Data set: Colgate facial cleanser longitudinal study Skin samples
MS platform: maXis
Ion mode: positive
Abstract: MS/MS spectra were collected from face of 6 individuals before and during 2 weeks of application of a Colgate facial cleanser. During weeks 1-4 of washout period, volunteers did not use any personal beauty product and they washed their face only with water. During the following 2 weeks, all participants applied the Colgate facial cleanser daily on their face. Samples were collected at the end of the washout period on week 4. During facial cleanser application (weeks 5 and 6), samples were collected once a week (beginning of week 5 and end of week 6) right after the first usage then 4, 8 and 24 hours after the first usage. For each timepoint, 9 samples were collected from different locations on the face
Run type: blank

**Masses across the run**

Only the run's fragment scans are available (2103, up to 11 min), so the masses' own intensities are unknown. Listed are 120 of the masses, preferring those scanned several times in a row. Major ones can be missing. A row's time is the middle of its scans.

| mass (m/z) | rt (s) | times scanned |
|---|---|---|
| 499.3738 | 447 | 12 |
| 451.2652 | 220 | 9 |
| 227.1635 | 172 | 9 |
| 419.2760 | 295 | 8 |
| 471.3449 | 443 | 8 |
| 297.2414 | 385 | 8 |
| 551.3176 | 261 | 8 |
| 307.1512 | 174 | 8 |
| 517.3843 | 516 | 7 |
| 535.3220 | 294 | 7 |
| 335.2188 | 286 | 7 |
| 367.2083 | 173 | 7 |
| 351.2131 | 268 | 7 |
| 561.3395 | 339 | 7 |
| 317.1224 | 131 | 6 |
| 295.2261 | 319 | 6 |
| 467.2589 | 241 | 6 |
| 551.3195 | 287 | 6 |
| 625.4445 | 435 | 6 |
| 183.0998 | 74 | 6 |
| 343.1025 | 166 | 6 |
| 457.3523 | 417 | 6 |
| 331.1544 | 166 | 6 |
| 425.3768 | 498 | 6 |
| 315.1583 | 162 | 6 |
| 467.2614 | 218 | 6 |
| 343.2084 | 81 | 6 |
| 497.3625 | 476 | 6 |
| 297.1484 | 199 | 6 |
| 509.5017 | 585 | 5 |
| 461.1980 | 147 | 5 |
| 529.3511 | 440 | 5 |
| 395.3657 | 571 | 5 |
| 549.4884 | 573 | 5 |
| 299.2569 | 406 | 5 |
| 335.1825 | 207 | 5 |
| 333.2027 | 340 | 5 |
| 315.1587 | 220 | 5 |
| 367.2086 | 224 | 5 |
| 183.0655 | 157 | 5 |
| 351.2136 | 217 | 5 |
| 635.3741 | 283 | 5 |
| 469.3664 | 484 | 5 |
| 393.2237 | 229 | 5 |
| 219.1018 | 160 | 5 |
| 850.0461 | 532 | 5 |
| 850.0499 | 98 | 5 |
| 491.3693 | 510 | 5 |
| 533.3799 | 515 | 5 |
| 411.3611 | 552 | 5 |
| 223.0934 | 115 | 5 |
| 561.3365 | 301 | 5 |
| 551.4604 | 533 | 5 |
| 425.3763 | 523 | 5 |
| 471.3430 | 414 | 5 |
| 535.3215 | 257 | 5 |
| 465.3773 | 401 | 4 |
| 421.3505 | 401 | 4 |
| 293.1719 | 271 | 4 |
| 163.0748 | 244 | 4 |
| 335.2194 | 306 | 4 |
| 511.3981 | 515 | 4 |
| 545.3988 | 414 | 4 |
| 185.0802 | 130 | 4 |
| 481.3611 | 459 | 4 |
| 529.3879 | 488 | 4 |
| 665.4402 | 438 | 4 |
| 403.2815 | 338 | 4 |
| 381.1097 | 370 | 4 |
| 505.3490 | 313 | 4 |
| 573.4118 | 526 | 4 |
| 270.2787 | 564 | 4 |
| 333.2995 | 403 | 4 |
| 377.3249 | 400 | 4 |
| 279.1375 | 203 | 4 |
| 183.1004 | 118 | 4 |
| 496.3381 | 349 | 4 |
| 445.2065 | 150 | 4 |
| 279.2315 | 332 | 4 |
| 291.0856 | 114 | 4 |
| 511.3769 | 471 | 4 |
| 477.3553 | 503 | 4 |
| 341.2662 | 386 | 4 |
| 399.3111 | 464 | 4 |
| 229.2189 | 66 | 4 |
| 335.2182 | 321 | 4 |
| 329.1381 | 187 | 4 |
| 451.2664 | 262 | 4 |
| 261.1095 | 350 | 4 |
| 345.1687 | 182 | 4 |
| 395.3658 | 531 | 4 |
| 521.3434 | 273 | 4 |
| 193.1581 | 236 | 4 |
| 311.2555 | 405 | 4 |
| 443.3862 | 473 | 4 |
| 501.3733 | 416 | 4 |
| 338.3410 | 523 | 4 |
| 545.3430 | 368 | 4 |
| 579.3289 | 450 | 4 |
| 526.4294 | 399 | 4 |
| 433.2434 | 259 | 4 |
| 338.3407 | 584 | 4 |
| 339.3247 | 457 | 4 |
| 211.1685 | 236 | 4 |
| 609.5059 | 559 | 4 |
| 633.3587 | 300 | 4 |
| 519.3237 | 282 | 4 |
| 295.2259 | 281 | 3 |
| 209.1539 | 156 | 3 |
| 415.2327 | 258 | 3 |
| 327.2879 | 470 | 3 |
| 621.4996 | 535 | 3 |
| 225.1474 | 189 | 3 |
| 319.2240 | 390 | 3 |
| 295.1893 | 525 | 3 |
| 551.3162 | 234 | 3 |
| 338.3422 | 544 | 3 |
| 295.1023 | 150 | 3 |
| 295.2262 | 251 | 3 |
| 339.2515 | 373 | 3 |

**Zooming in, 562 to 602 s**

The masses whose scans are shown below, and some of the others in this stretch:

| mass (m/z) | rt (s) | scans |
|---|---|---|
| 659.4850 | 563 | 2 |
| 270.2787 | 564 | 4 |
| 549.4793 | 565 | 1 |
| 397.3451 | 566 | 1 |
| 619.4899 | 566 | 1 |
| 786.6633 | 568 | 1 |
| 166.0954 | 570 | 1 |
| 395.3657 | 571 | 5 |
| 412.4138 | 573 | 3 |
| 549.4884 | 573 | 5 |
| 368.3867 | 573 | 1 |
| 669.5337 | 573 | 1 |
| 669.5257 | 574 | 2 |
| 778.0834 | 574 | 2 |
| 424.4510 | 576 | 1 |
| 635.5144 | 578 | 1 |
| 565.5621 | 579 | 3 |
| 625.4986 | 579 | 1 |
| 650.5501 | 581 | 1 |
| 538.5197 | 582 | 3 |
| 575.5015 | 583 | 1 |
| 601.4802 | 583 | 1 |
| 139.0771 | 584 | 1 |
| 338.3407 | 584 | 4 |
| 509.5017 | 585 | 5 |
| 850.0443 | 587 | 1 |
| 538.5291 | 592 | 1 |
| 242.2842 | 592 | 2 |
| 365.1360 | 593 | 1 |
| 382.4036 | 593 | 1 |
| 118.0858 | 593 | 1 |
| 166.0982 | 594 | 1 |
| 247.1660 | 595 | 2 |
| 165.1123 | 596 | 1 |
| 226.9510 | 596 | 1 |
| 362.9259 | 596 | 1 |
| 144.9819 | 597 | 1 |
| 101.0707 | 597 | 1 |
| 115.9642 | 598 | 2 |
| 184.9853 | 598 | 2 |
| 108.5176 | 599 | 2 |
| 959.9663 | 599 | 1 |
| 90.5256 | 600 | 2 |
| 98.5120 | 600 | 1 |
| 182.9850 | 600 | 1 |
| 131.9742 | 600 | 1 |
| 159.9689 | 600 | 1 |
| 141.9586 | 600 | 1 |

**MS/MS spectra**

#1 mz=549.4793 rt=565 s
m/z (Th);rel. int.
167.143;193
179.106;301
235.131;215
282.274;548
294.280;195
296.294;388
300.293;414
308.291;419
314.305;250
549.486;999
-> Unknown.

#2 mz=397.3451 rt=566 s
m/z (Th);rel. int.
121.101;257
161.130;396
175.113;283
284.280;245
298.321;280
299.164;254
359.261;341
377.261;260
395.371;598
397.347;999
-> Fragment formulas: 175.113 C12H15O+, 121.101 C9H13+. Tentative composition C28H45O+.

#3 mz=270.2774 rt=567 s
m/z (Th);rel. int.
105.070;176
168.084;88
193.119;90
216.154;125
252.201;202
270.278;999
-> Tentative composition C17H36NO+. This scan alone may not settle the call.

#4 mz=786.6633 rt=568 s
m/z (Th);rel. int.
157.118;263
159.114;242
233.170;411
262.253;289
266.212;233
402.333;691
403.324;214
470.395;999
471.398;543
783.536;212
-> Unassigned.

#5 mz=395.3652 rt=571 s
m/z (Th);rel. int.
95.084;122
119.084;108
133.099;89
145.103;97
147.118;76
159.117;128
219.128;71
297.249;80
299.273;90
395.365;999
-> Tentative composition C29H47+. This scan alone may not settle the call.

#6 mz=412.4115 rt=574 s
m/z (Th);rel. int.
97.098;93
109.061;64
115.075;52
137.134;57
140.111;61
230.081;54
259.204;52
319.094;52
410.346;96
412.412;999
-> Tentative composition C26H54NO2+. This scan alone may not settle the call.

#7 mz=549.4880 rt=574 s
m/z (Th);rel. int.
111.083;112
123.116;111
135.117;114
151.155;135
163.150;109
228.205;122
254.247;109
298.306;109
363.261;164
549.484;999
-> Tentative composition C35H65O4+.

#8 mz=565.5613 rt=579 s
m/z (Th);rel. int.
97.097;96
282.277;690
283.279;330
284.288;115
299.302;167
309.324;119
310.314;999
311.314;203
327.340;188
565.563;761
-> The ion is C36H73N2O2+. This scan alone may not settle the call.

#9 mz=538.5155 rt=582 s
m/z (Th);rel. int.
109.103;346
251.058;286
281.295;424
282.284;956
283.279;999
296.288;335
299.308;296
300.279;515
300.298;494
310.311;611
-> The ion is C34H68NO3+. This scan alone may not settle the call. Much of the strong signal is not assigned to this ion.

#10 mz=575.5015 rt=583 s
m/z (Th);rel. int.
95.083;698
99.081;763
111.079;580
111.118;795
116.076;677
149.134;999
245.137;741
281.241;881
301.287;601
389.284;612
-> Small ions: 99.081 C6H11O+.

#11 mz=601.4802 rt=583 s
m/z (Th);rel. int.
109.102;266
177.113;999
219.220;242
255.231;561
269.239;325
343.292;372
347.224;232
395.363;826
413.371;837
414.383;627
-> Tentative composition C38H65O5+. This scan alone may not settle the call. Much of the strong signal is not assigned to this ion.

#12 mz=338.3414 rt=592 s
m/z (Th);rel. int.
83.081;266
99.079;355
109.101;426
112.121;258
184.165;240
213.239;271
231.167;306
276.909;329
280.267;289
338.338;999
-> Fragments: 109.101 C8H13+, 99.079 C6H11O+. Tentative composition C22H44NO+.

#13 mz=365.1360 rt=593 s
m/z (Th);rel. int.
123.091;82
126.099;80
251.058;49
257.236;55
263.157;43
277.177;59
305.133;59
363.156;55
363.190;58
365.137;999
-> Tentative composition C20H22NaO5+. This ion alone may not settle the call.

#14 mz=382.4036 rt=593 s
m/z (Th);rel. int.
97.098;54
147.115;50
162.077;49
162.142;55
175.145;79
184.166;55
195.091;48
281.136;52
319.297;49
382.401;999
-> Unknown.

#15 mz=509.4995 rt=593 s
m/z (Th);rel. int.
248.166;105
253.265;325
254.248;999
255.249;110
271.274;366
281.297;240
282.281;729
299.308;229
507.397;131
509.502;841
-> Tentatively N-[2-(tetradecanoylamino)ethyl]hexadecanamide, CCCCCCCCCCCCCCCC(=O)NCCNC(=O)CCCCCCCCCCCCC or a related isomer (C32H64N2O2, [M+H]+).

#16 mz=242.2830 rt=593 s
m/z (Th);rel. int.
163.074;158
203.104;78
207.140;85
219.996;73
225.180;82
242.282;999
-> Tentative composition C16H36N+. This scan alone may not settle the call.

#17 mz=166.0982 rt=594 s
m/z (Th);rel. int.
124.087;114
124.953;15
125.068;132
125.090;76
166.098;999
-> Losses from the precursor: C2H2O to 124.087. Tentative composition C8H12N3O+. This scan alone may not settle the call.

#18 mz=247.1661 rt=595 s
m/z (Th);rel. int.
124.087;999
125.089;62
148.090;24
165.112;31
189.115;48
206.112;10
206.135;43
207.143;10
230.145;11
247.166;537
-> Tentative composition C12H19N6+.

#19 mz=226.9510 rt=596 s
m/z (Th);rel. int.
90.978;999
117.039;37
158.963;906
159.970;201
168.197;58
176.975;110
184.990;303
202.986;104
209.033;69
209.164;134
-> Likely salt cluster ion.

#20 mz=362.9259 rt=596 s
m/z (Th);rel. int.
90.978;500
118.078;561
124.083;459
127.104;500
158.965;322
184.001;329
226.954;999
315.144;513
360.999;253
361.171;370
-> Likely salt cluster ion. This scan alone may not settle the call.

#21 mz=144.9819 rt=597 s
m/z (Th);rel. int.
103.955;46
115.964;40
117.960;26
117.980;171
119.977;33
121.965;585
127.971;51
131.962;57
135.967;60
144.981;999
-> Likely inorganic or metal-containing ion.

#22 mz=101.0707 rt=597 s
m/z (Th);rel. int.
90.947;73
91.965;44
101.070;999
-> Tentative composition C4H9N2O+. This scan alone may not settle the call.

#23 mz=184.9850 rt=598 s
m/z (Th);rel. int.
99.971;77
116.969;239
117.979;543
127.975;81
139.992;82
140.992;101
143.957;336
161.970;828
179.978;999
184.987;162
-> Likely inorganic or metal-containing ion.

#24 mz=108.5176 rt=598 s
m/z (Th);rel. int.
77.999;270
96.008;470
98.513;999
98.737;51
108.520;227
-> Likely inorganic or metal-containing ion. This scan alone may not settle the call.

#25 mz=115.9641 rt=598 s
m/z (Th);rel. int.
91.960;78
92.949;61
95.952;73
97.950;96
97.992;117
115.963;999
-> Likely inorganic or metal-containing ion. This scan alone may not settle the call.

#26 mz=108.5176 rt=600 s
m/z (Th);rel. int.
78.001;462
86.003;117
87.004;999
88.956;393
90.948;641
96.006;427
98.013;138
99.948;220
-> Likely inorganic or metal-containing ion. This scan alone may not settle the call.

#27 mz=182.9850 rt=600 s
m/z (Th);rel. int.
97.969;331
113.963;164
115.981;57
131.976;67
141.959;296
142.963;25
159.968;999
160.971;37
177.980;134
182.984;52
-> Likely inorganic or metal-containing ion.

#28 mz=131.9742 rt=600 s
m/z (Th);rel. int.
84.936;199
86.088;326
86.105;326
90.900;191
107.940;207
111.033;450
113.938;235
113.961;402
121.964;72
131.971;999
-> Likely inorganic or metal-containing ion. This scan alone may not settle the call.

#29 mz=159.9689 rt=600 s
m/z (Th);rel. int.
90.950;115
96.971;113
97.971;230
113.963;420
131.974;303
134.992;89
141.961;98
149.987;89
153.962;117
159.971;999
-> Losses from the precursor: CO to 131.974, CH2O2 to 113.963.

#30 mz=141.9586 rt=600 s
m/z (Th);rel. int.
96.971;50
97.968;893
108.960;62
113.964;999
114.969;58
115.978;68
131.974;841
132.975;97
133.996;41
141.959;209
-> Likely inorganic or metal-containing ion.

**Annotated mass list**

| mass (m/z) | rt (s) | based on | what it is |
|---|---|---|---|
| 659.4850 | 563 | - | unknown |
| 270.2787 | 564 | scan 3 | tentatively C17H36NO+ |
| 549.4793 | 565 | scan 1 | unknown |
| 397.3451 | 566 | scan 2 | tentatively C28H45O+ |
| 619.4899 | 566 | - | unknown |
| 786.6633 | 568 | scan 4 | unknown |
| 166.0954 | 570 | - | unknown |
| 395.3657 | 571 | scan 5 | tentatively C29H47+ |
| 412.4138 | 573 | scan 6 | tentatively C26H54NO2+ |
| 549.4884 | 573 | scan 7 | tentatively C35H65O4+ |
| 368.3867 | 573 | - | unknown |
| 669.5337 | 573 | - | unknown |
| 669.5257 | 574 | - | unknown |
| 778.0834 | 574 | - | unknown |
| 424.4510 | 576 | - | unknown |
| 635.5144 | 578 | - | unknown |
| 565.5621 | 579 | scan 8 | probably C36H73N2O2+ |
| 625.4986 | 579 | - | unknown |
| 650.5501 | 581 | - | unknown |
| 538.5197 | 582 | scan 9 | probably C34H68NO3+ (the spectrum may be mixed) |
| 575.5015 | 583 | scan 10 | unknown |
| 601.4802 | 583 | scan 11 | tentatively C38H65O5+ (the spectrum may be mixed) |
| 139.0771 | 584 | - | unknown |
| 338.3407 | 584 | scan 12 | tentatively C22H44NO+ |
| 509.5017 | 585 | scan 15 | tentatively N-[2-(tetradecanoylamino)ethyl]hexadecanamide or an isomer, C32H64N2O2 [M+H]+, usually a lab contaminant |
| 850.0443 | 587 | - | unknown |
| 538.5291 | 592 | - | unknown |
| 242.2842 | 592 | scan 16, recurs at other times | tentatively C16H36N+ (perhaps background, or a peak's tail) |
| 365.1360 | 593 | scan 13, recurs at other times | tentatively C20H22NaO5+ (perhaps background, or a peak's tail) |
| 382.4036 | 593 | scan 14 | unknown |
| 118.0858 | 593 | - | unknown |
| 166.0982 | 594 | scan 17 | tentatively C8H12N3O+ |
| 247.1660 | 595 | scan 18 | tentatively C12H19N6+ |
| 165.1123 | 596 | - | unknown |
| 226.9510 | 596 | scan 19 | probably a salt cluster ion |
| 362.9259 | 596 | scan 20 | probably a salt cluster ion |
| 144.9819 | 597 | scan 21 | probably an inorganic or metal-containing ion |
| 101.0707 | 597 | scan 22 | tentatively C4H9N2O+ |
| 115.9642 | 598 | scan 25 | probably an inorganic or metal-containing ion |
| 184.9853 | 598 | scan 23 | probably an inorganic or metal-containing ion |
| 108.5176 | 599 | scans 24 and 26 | probably an inorganic or metal-containing ion |
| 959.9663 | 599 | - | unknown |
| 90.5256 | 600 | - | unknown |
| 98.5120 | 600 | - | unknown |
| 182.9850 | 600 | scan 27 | probably an inorganic or metal-containing ion |
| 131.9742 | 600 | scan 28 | probably an inorganic or metal-containing ion |
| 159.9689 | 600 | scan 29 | unknown |
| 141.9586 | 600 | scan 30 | probably an inorganic or metal-containing ion |